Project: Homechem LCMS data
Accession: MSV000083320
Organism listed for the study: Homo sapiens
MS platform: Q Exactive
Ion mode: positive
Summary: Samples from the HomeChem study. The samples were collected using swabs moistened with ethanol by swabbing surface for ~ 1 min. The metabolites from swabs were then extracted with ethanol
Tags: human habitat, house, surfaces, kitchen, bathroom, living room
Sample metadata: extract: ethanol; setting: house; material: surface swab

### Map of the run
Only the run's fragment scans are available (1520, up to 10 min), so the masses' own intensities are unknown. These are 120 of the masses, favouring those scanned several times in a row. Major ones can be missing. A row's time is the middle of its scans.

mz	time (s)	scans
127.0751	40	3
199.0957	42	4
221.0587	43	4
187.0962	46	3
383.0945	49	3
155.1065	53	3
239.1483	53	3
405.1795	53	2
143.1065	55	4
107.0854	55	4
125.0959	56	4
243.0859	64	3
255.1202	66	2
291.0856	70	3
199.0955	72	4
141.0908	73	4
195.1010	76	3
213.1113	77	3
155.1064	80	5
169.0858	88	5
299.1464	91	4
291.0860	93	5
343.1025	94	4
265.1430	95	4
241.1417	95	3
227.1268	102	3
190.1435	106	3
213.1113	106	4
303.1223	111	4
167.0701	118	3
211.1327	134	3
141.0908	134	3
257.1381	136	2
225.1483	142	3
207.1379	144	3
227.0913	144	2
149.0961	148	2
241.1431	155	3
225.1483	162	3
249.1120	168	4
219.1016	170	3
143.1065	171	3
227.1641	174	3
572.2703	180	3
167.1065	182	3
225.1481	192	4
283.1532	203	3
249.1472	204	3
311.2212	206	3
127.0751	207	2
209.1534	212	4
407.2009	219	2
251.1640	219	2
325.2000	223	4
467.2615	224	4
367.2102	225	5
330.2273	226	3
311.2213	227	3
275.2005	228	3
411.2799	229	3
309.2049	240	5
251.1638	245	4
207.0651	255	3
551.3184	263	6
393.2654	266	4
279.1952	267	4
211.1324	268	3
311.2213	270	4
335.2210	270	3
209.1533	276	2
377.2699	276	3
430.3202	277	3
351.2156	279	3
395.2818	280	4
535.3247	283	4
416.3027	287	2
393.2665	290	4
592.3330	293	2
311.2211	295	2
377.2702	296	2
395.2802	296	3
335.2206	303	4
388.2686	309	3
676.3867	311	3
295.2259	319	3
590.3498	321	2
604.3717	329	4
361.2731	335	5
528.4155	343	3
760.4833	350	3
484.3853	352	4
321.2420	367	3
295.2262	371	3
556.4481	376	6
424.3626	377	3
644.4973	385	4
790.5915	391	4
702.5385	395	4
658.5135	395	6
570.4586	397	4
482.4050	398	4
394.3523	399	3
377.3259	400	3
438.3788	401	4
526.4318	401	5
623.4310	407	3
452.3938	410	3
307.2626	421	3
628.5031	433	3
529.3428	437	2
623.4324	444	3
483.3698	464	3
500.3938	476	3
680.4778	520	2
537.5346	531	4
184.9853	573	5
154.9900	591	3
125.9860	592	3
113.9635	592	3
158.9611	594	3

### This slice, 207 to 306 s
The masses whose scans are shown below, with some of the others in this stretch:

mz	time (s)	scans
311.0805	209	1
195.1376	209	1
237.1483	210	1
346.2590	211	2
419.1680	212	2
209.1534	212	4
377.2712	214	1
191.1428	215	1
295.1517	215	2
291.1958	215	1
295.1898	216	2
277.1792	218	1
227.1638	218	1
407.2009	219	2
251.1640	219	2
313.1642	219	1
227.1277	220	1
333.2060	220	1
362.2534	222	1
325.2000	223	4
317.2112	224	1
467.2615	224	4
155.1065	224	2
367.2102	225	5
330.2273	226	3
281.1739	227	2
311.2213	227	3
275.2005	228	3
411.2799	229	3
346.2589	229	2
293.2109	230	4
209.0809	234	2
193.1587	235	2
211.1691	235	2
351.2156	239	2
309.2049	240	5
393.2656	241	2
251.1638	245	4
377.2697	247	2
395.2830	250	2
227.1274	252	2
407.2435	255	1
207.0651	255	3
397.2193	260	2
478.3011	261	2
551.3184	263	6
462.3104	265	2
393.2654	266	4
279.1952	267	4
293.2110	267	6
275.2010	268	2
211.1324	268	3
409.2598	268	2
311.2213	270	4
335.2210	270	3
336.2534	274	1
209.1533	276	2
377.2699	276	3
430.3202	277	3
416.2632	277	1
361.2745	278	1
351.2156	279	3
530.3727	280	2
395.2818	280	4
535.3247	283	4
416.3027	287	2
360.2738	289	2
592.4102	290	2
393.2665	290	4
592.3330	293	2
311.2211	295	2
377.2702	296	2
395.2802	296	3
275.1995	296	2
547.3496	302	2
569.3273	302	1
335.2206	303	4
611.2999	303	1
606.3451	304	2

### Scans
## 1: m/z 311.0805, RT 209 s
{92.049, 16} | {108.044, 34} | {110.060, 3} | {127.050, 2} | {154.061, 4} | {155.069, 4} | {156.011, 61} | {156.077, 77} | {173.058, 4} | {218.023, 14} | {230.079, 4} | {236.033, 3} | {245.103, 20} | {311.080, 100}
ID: C12H14N4O4S, seen as [M+H]+. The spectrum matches Sulfadimethoxine, COc1cc(NS(=O)(=O)c2ccc(N)cc2)nc(OC)n1 (MSI level 2). Class: Benzene and substituted derivatives.
Fragment ions:
311.080: C12H15N4O4S+ precursor
245.103: C12H13N4O2+ (loss of H2O2S)
218.023: C6H8N3O4S+ (*S(=O)(=O)Nc1cc(OC)nc(OC)n1)
156.077: C6H10N3O2+ (*Nc1cc(OC)nc(OC)n1)
156.011: C6H6NO2S+ (*S(=O)(=O)c1ccc(N)cc1)
154.061: C6H8N3O2+ (*Nc1cc(OC)nc(OC)n1)
127.050: C5H7N2O2+ (loss of C7H8N2O2S)
110.060: C6H8NO+
108.044: C6H6NO+
92.049: C6H6N+ (*c1ccc(N)cc1)

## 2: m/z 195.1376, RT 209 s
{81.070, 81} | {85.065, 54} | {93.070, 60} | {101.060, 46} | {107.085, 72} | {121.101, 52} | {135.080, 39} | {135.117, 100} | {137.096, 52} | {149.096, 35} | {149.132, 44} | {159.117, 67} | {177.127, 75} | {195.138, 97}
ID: Composition C12H19O2+; not identified further. (p = 1.00).
Fragment ions:
195.138: C12H19O2+ precursor
177.127: C12H17O+ (loss of H2O)
159.117: C12H15+ (loss of 2 H2O)
149.132: C11H17+ (loss of CH2O2)
149.096: C10H13O+ (loss of C2H6O)
137.096: C9H13O+ (loss of C3H6O)
135.117: C10H15+ (loss of C2H4O2)
107.085: C8H11+ (loss of C4H8O2)
101.060: C5H9O2+ (loss of C7H10)
93.070: C7H9+ (loss of C5H10O2)
85.065: C5H9O+ (loss of C7H10O)
81.070: C6H9+ (loss of C6H10O2)

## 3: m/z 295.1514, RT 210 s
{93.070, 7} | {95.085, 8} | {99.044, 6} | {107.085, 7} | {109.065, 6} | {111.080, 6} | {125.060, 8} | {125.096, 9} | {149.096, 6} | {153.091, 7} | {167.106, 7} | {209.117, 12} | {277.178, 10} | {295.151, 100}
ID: Composition C14H24NaO5+; not identified further. This ion alone may not settle the call. (p = 0.96).
Fragment ions:
295.151: C14H24NaO5+ precursor
209.117: C12H17O3+
167.106: C10H15O2+ (loss of C4H9NaO3)
153.091: C9H13O2+ (loss of C5H11NaO3)
149.096: C10H13O+
125.060: C7H9O2+ (loss of C7H15NaO3)
111.080: C7H11O+ (loss of C7H13NaO4)
109.065: C7H9O+ (loss of C7H15NaO4)
107.085: C8H11+ (loss of C6H13NaO5)
99.044: C5H7O2+ (loss of C9H17NaO3)
95.085: C7H11+
93.070: C7H9+

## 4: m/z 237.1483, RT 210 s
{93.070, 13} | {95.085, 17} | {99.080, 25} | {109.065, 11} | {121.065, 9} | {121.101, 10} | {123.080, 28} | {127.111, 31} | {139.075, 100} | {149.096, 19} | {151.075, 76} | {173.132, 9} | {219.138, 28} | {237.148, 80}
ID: Composition C14H21O3+; not identified further. (p = 1.00).
Fragment ions:
237.148: C14H21O3+ precursor
219.138: C14H19O2+ (loss of H2O)
173.132: C13H17+ (loss of CH2O2 + H2O)
151.075: C9H11O2+ (loss of C5H10O)
149.096: C10H13O+ (loss of C4H8O2)
139.075: C8H11O2+ (loss of C6H10O)
127.111: C8H15O+ (loss of C6H6O2)
121.065: C8H9O+ (loss of C6H12O2)
109.065: C7H9O+ (loss of C7H12O2)
99.080: C6H11O+ (loss of C8H10O2)
95.085: C7H11+ (loss of C7H10O3)
93.070: C7H9+ (loss of C7H12O3)

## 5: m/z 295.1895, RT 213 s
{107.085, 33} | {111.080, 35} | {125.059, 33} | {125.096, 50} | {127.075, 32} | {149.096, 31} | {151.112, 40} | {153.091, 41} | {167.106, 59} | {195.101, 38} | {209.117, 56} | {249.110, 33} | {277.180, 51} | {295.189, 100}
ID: Composition C17H27O4+; not identified further. (p = 0.99).
Fragment ions:
295.189: C17H27O4+ precursor
277.180: C17H25O3+ (loss of H2O)
209.117: C12H17O3+ (loss of C5H10O)
195.101: C11H15O3+ (loss of C6H12O)
167.106: C10H15O2+ (loss of C7H12O2)
153.091: C9H13O2+ (loss of C8H14O2)
151.112: C10H15O+ (loss of C7H12O3)
149.096: C10H13O+ (loss of C7H14O3)
127.075: C7H11O2+ (loss of C10H16O2)
125.059: C7H9O2+ (loss of C10H18O2)
111.080: C7H11O+ (loss of C10H16O3)
107.085: C8H11+ (loss of C9H16O4)

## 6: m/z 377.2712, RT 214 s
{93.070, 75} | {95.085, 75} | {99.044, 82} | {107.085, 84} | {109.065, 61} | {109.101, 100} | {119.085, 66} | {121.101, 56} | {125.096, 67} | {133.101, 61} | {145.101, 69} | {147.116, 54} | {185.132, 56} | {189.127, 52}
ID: Level 4: C20H40O4S | [M+H]+.
Fragment ions:
189.127: C13H17O+
185.132: C14H17+
147.116: C11H15+
145.101: C11H13+
133.101: C10H13+
119.085: C9H11+
109.101: C8H13+
109.065: C7H9O+
107.085: C8H11+
99.044: C5H7O2+
95.085: C7H11+
93.070: C7H9+

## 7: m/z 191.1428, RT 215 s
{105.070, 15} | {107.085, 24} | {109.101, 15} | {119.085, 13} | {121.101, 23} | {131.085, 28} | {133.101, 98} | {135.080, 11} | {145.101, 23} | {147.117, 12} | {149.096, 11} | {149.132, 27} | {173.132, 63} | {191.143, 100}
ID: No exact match. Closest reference: b-Caryophyllene oxide, C=C1CCC2OC2(C)CCC2C1CC2(C)C ([M+H]+ 221.1900), shifted by -30.0470 (-C2H6). That gives C13H18O ([M+H]+). The link is tentative.
Fragment ions:
191.143: C13H19O+ precursor
173.132: C13H17+ (loss of H2O)
149.132: C11H17+ (loss of C2H2O)
149.096: C10H13O+ (loss of C3H6)
147.117: C11H15+ (loss of C2H4O)
145.101: C11H13+ (loss of C2H6O)
133.101: C10H13+ (loss of C3H6O)
131.085: C10H11+ (loss of C3H8O)
119.085: C9H11+ (loss of C4H8O)
109.101: C8H13+ (loss of C5H6O)
107.085: C8H11+ (loss of C5H8O)
105.070: C8H9+ (loss of C5H10O)

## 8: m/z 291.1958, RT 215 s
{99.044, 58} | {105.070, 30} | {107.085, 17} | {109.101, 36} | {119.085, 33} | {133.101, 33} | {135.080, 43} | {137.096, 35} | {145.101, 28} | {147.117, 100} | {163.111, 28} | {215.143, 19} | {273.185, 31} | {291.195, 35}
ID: Composition C18H27O3+; not identified further. (p = 1.00).
Fragment ions:
291.195: C18H27O3+ precursor
273.185: C18H25O2+ (loss of H2O)
215.143: C15H19O+ (loss of C3H8O2)
163.111: C11H15O+ (loss of C7H12O2)
147.117: C11H15+ (loss of C7H12O3)
145.101: C11H13+ (loss of C7H14O3)
137.096: C9H13O+ (loss of C9H14O2)
133.101: C10H13+ (loss of C8H14O3)
119.085: C9H11+ (loss of C9H16O3)
109.101: C8H13+ (loss of C10H14O3)
107.085: C8H11+ (loss of C10H16O3)
105.070: C8H9+ (loss of C10H18O3)
99.044: C5H7O2+ (loss of C13H20O)

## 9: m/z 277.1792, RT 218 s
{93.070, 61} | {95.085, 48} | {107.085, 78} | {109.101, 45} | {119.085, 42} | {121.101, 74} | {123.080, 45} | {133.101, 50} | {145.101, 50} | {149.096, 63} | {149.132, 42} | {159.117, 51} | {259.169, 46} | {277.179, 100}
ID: Composition C17H25O3+; not identified further. (p = 1.00).
Fragment ions:
277.179: C17H25O3+ precursor
259.169: C17H23O2+ (loss of H2O)
159.117: C12H15+ (loss of C5H10O3)
149.132: C11H17+ (loss of C6H8O3)
149.096: C10H13O+ (loss of C7H12O2)
145.101: C11H13+ (loss of C6H12O3)
133.101: C10H13+ (loss of C7H12O3)
119.085: C9H11+ (loss of C8H14O3)
109.101: C8H13+ (loss of C9H12O3)
107.085: C8H11+ (loss of C9H14O3)
95.085: C7H11+ (loss of C10H14O3)
93.070: C7H9+ (loss of C10H16O3)

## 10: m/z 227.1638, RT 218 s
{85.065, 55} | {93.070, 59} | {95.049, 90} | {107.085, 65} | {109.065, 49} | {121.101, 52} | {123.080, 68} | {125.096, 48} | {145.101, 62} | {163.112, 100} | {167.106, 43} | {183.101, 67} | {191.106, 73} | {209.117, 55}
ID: Likely formula C13H22O3 ([M+H]+, ion C13H23O3+). (p = 0.96).
Fragment ions:
183.101: C10H15O3+ (loss of C3H8)
167.106: C10H15O2+ (loss of C3H8O)
163.112: C11H15O+
145.101: C11H13+
109.065: C7H9O+ (loss of C6H14O2)
107.085: C8H11+ (loss of C5H12O3)
95.049: C6H7O+ (loss of C7H16O2)
93.070: C7H9+ (loss of C6H14O3)
85.065: C5H9O+ (loss of C8H14O2)
Candidates for C13H22O3 [M+H]+, with the chance of each:
CC1=CC(O)CC(C)(C)C1(O)C=CC(C)O 0.10
none of these 0.90

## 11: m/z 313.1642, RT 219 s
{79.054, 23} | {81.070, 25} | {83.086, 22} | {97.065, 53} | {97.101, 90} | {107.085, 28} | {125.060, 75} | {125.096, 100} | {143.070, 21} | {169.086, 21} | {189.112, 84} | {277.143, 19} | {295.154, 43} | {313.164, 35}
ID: Likely formula C16H24O6 ([M+H]+, ion C16H25O6+). (p = 0.84).
Fragment ions:
313.164: C16H25O6+ precursor
295.154: C16H23O5+ (loss of H2O)
277.143: C16H21O4+ (loss of 2 H2O)
189.112: C9H17O4+ (loss of C7H8O2)
169.086: C9H13O3+ (loss of C7H12O3)
143.070: C7H11O3+ (loss of C9H14O3)
125.060: C7H9O2+ (loss of C9H16O4)
107.085: C8H11+
97.101: C7H13+
97.065: C6H9O+
83.086: C6H11+
81.070: C6H9+
79.054: C6H7+

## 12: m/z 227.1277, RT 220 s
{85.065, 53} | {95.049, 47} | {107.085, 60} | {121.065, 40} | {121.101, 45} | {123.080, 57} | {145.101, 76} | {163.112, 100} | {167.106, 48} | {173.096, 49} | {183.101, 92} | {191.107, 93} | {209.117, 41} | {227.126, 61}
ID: Composition C12H19O4+; not identified further. May be an in-source fragment. (p = 1.00).
Fragment ions:
227.126: C12H19O4+ precursor
209.117: C12H17O3+ (loss of H2O)
191.107: C12H15O2+ (loss of 2 H2O)
183.101: C10H15O3+ (loss of C2H4O)
173.096: C12H13O+ (loss of 3 H2O)
167.106: C10H15O2+ (loss of C2H4O2)
163.112: C11H15O+ (loss of CH2O2 + H2O)
145.101: C11H13+
121.065: C8H9O+ (loss of C4H10O3)
107.085: C8H11+ (loss of C4H8O4)
95.049: C6H7O+ (loss of C6H12O3)
85.065: C5H9O+ (loss of C7H10O3)

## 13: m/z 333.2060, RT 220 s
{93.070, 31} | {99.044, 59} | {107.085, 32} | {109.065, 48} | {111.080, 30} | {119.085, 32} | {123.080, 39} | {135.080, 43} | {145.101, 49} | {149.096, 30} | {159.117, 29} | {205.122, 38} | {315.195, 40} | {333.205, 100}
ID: Composition C20H29O4+; not identified further. (p = 1.00).
Fragment ions:
333.205: C20H29O4+ precursor
315.195: C20H27O3+ (loss of H2O)
205.122: C13H17O2+ (loss of C7H12O2)
159.117: C12H15+ (loss of C8H14O4)
149.096: C10H13O+ (loss of C10H16O3)
145.101: C11H13+ (loss of C9H16O4)
119.085: C9H11+
111.080: C7H11O+
109.065: C7H9O+
107.085: C8H11+
99.044: C5H7O2+
93.070: C7H9+

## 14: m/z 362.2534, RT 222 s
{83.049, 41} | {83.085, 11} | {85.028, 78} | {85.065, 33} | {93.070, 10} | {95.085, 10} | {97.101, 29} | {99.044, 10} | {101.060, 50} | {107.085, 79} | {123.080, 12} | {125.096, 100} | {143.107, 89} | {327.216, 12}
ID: Likely formula C18H32O6 ([M+NH4]+, ion C18H36NO6+). (p = 0.98).
Fragment ions:
327.216: C18H31O5+ (loss of H2O + NH3)
143.107: C8H15O2+
107.085: C8H11+
101.060: C5H9O2+
99.044: C5H7O2+
97.101: C7H13+
95.085: C7H11+
93.070: C7H9+
85.065: C5H9O+
85.028: C4H5O2+
83.085: C6H11+
83.049: C5H7O+

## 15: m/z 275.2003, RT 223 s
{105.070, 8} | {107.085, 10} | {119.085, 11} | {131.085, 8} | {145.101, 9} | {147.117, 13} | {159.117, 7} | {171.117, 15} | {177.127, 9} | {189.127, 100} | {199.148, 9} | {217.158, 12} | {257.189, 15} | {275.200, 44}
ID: Composition C18H27O2+; not identified further. (p = 1.00).
Fragment ions:
275.200: C18H27O2+ precursor
257.189: C18H25O+ (loss of H2O)
217.158: C15H21O+ (loss of C3H6O)
199.148: C15H19+ (loss of C3H8O2)
189.127: C13H17O+ (loss of C5H10O)
177.127: C12H17O+ (loss of C6H10O)
171.117: C13H15+ (loss of C5H12O2)
159.117: C12H15+ (loss of C6H12O2)
147.117: C11H15+ (loss of C7H12O2)
145.101: C11H13+ (loss of C7H14O2)
131.085: C10H11+ (loss of C8H16O2)
119.085: C9H11+ (loss of C9H16O2)
107.085: C8H11+ (loss of C10H16O2)
105.070: C8H9+ (loss of C10H18O2)

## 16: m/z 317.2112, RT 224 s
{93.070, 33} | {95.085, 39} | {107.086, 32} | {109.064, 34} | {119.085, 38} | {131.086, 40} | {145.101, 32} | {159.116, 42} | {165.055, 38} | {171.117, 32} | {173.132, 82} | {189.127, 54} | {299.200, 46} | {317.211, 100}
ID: Composition C20H29O3+; not identified further. (p = 1.00).
Fragment ions:
317.211: C20H29O3+ precursor
299.200: C20H27O2+ (loss of H2O)
189.127: C13H17O+ (loss of C7H12O2)
173.132: C13H17+ (loss of C7H12O3)
171.117: C13H15+ (loss of C7H14O3)
165.055: C9H9O3+ (loss of C11H20)
159.116: C12H15+ (loss of C8H14O3)
145.101: C11H13+ (loss of C9H16O3)
131.086: C10H11+ (loss of C10H18O3)
119.085: C9H11+ (loss of C11H18O3)
109.064: C7H9O+
107.086: C8H11+
95.085: C7H11+
93.070: C7H9+

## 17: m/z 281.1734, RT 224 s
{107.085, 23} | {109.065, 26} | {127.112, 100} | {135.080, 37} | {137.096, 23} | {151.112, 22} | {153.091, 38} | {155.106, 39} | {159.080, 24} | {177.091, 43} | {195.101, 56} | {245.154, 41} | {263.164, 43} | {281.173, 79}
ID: Composition C16H25O4+; not identified further. (p = 0.99).
Fragment ions:
281.173: C16H25O4+ precursor
263.164: C16H23O3+ (loss of H2O)
245.154: C16H21O2+ (loss of 2 H2O)
195.101: C11H15O3+ (loss of C5H10O)
177.091: C11H13O2+ (loss of C5H12O2)
155.106: C9H15O2+ (loss of C7H10O2)
153.091: C9H13O2+ (loss of C7H12O2)
151.112: C10H15O+ (loss of C6H10O3)
137.096: C9H13O+ (loss of C7H12O3)
127.112: C8H15O+ (loss of C8H10O3)
109.065: C7H9O+ (loss of C9H16O3)
107.085: C8H11+ (loss of C8H14O4)

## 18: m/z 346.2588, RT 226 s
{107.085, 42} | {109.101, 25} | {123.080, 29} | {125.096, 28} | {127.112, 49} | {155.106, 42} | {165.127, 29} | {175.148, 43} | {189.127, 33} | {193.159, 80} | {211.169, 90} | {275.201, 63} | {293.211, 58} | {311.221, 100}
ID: Likely formula C18H32O5 ([M+NH4]+, ion C18H36NO5+). (p = 0.91).
Fragment ions:
311.221: C18H31O4+ (loss of H2O + NH3)
293.211: C18H29O3+ (loss of 2 H2O + NH3)
275.201: C18H27O2+
211.169: C13H23O2+ (loss of C5H13NO3)
189.127: C13H17O+
175.148: C13H19+
165.127: C11H17O+
155.106: C9H15O2+ (loss of C9H21NO3)
127.112: C8H15O+
109.101: C8H13+
107.085: C8H11+

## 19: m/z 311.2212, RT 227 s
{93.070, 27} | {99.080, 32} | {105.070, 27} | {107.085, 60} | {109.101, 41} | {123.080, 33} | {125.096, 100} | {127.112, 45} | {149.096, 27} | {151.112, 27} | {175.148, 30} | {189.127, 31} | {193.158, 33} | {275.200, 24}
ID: Appears at about the same time as scan 18, and the two masses fit one molecule, C18H32O5, as [M+NH4]+ there and [M+H-H2O]+ here. The ion is then C18H31O4+.
Fragment ions:
275.200: C18H27O2+ (loss of 2 H2O)
193.158: C13H21O+ (loss of C5H10O3)
175.148: C13H19+ (loss of C5H12O4)
151.112: C10H15O+ (loss of C8H16O3)
149.096: C10H13O+ (loss of C8H18O3)
127.112: C8H15O+ (loss of C10H16O3)
109.101: C8H13+
107.085: C8H11+
105.070: C8H9+
99.080: C6H11O+
93.070: C7H9+

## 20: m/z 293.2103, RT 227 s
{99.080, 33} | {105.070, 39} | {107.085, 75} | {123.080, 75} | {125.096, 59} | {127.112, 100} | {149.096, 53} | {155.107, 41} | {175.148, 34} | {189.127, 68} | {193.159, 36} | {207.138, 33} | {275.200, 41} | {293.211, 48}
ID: Composition C18H29O3+; not identified further. (p = 1.00).
Fragment ions:
293.211: C18H29O3+ precursor
275.200: C18H27O2+ (loss of H2O)
207.138: C13H19O2+ (loss of C5H10O)
193.159: C13H21O+ (loss of C5H8O2)
189.127: C13H17O+ (loss of C5H12O2)
175.148: C13H19+ (loss of C5H10O3)
155.107: C9H15O2+ (loss of C9H14O)
149.096: C10H13O+ (loss of C8H16O2)
127.112: C8H15O+ (loss of C10H14O2)
107.085: C8H11+ (loss of C10H18O3)
105.070: C8H9+ (loss of C10H20O3)
99.080: C6H11O+ (loss of C12H18O2)

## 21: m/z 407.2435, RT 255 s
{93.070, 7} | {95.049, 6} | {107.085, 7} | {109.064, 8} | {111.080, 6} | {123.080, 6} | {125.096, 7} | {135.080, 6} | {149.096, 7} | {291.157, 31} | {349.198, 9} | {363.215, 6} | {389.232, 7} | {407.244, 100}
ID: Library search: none. No formula scored well. Neutral losses: H2O to 389.232. Low-mass fragments fit 111.080 C7H11O+, 107.085 C8H11+, 95.049 C6H7O+, 93.070 C7H9+.

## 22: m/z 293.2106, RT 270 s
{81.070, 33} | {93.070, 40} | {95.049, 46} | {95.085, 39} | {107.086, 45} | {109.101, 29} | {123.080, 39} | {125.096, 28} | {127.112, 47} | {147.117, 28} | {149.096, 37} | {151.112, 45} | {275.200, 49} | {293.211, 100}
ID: Composition C18H29O3+; not identified further. (p = 1.00).
Fragment ions:
293.211: C18H29O3+ precursor
275.200: C18H27O2+ (loss of H2O)
151.112: C10H15O+ (loss of C8H14O2)
149.096: C10H13O+ (loss of C8H16O2)
147.117: C11H15+ (loss of C7H14O3)
127.112: C8H15O+ (loss of C10H14O2)
109.101: C8H13+ (loss of C10H16O3)
107.086: C8H11+ (loss of C10H18O3)
95.085: C7H11+ (loss of C11H18O3)
95.049: C6H7O+ (loss of C12H22O2)
93.070: C7H9+
81.070: C6H9+

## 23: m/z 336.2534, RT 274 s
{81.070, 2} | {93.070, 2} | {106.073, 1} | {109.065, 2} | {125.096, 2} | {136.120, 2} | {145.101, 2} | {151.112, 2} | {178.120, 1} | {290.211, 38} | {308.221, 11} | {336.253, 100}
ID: Tentative composition C20H34NO3+. (p = 0.57).
Fragment ions:
336.253: C20H34NO3+ precursor
308.221: C18H30NO3+ (loss of C2H4)
290.211: C18H28NO2+ (loss of C2H6O)
151.112: C10H15O+ (loss of C10H19NO2)
145.101: C11H13+ (loss of C9H21NO3)
109.065: C7H9O+
93.070: C7H9+
81.070: C6H9+

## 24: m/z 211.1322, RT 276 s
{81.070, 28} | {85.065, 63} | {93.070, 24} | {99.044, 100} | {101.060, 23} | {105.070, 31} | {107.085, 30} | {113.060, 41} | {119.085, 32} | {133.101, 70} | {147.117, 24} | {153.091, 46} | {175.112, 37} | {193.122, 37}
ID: Composition C12H19O3+; not identified further. (p = 1.00).
Fragment ions:
193.122: C12H17O2+ (loss of H2O)
175.112: C12H15O+ (loss of 2 H2O)
153.091: C9H13O2+ (loss of C3H6O)
147.117: C11H15+ (loss of CH2O2 + H2O)
133.101: C10H13+ (loss of C2H6O3)
119.085: C9H11+ (loss of C3H8O3)
113.060: C6H9O2+ (loss of C6H10O)
107.085: C8H11+ (loss of C4H8O3)
105.070: C8H9+ (loss of C4H10O3)
101.060: C5H9O2+ (loss of C7H10O)
99.044: C5H7O2+ (loss of C7H12O)
93.070: C7H9+ (loss of C5H10O3)
85.065: C5H9O+ (loss of C7H10O2)
81.070: C6H9+ (loss of C6H10O3)

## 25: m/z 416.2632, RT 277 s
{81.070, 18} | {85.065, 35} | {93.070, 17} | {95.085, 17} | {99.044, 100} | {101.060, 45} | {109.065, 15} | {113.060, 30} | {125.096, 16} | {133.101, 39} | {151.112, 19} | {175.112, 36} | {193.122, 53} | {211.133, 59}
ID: Likely formula C21H34O7 ([M+NH4]+, ion C21H38NO7+). (p = 0.95).
Fragment ions:
211.133: C12H19O3+
193.122: C12H17O2+
175.112: C12H15O+
151.112: C10H15O+
133.101: C10H13+
113.060: C6H9O2+
109.065: C7H9O+
101.060: C5H9O2+
99.044: C5H7O2+
95.085: C7H11+
93.070: C7H9+
85.065: C5H9O+
81.070: C6H9+

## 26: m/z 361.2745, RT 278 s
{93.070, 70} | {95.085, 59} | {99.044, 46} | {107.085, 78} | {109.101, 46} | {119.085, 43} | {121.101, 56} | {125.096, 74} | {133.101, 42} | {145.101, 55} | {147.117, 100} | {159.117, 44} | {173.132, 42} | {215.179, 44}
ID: Tentative composition C23H37O3+. (p = 0.80).
Fragment ions:
215.179: C16H23+ (loss of C7H14O3)
173.132: C13H17+ (loss of C10H20O3)
159.117: C12H15+
147.117: C11H15+
145.101: C11H13+
133.101: C10H13+
119.085: C9H11+
109.101: C8H13+
107.085: C8H11+
99.044: C5H7O2+
95.085: C7H11+
93.070: C7H9+

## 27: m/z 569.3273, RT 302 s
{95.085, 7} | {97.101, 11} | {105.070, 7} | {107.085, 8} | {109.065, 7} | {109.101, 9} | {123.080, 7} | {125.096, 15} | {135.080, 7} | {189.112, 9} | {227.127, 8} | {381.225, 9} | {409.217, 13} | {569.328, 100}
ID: Tentative composition C28H50NaO10+.
Fragment ions:
569.328: C28H50NaO10+ precursor
409.217: C20H34NaO7+ (loss of C8H16O3)
381.225: C19H34NaO6+ (loss of C9H16O4)
227.127: C12H19O4+
189.112: C9H17O4+
109.101: C8H13+
109.065: C7H9O+
107.085: C8H11+
105.070: C8H9+
97.101: C7H13+
95.085: C7H11+

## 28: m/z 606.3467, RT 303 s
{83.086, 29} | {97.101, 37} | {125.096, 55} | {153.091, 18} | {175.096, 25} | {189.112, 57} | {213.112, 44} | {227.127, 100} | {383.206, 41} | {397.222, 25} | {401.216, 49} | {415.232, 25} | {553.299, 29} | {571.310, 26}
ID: Tentative composition C29H52NO12+.
Fragment ions:
571.310: C29H47O11+ (loss of H2O + NH3)
553.299: C29H45O10+ (loss of 2 H2O + NH3)
415.232: C21H35O8+ (loss of C8H17NO4)
401.216: C20H33O8+
397.222: C21H33O7+
383.206: C20H31O7+
227.127: C12H19O4+
213.112: C11H17O4+
189.112: C9H17O4+
175.096: C8H15O4+
153.091: C9H13O2+
97.101: C7H13+
83.086: C6H11+

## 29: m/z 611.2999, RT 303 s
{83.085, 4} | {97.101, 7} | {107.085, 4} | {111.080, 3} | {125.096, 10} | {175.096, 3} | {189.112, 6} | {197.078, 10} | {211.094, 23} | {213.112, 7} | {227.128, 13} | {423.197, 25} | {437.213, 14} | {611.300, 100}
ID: Tentative composition C29H48NaO12+.
Fragment ions:
611.300: C29H48NaO12+ precursor
437.213: C21H34NaO8+ (loss of C8H14O4)
423.197: C20H32NaO8+ (loss of C9H16O4)
227.128: C12H19O4+
213.112: C11H17O4+
211.094: C9H16NaO4+
197.078: C8H14NaO4+
189.112: C9H17O4+
175.096: C8H15O4+
111.080: C7H11O+
107.085: C8H11+
97.101: C7H13+
83.085: C6H11+

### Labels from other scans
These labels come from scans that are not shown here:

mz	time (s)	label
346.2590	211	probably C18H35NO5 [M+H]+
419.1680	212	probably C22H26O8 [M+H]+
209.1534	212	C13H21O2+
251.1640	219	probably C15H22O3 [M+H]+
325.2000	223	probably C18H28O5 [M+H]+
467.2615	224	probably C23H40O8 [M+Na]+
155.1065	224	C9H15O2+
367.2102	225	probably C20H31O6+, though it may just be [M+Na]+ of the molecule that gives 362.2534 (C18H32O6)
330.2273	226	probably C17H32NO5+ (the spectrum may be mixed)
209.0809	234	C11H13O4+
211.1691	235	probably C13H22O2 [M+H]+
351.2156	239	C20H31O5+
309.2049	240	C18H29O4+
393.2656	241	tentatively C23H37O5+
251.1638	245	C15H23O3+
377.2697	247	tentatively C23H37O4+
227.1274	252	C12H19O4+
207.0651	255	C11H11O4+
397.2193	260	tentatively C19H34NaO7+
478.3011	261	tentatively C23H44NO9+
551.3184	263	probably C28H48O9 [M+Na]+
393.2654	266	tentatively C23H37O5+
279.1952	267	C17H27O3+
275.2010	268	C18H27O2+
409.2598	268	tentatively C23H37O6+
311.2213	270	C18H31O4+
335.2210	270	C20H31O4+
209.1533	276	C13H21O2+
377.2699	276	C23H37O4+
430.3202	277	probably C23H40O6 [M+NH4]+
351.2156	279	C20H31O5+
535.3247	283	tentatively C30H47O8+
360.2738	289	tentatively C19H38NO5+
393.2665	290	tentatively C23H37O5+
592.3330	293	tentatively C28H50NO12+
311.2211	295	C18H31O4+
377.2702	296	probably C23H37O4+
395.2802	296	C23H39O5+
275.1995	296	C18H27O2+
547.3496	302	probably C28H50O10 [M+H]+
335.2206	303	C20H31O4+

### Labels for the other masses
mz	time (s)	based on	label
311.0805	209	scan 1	putatively Sulfadimethoxine, C12H14N4O4S [M+H]+, often an added standard
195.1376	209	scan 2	C12H19O2+
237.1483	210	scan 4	C14H21O3+
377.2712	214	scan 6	probably C20H40O4S [M+H]+
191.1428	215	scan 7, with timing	probably [M+H-2H2O]+ of the molecule that gives 227.1638 (C13H22O3)
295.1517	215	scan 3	probably C14H24NaO5+
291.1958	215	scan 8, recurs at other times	C18H27O3+ (perhaps background, or a peak's tail)
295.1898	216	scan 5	C17H27O4+
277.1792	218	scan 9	C17H25O3+
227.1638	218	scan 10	probably C13H22O3 [M+H]+
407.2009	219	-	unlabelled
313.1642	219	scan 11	probably C16H24O6 [M+H]+
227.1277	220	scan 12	C12H19O4+
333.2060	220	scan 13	C20H29O4+
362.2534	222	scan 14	probably C18H32O6 [M+NH4]+
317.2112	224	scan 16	C20H29O3+
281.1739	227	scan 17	C16H25O4+
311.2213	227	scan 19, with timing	probably [M+H-H2O]+ of the molecule that gives 346.2589 (C18H32O5)
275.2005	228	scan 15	C18H27O2+
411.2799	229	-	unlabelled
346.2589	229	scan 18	probably C18H32O5 [M+NH4]+
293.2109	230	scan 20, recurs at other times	C18H29O3+ (perhaps background, or a peak's tail)
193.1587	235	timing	probably [M+H-H2O]+ of the molecule that gives 211.1691 (C13H22O2)
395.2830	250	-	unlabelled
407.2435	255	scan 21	unlabelled
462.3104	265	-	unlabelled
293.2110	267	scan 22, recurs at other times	C18H29O3+ (perhaps background, or a peak's tail)
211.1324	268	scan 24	C12H19O3+
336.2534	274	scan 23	tentatively C20H34NO3+
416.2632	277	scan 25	probably C21H34O7 [M+NH4]+
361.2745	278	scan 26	tentatively C23H37O3+
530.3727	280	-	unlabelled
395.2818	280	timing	probably [M+H-H2O]+ of the molecule that gives 430.3202 (C23H40O6)
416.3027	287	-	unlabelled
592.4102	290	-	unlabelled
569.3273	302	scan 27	tentatively C28H50NaO10+
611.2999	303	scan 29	tentatively C29H48NaO12+
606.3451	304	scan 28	tentatively C29H52NO12+

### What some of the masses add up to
- At 218 s, 2 masses probably come from one molecule, C13H22O3: 227.1638 [M+H]+ and 191.1428 [M+H-2H2O]+.
- At 229 s, 2 masses probably come from one molecule, C18H32O5: 346.2589 [M+NH4]+ and 311.2213 [M+H-H2O]+.
- At 235 s, 2 masses probably come from one molecule, C13H22O2: 211.1691 [M+H]+ and 193.1587 [M+H-H2O]+.
- At 277 s, 2 masses probably come from one molecule, C23H40O6: 430.3202 [M+NH4]+ and 395.2818 [M+H-H2O]+.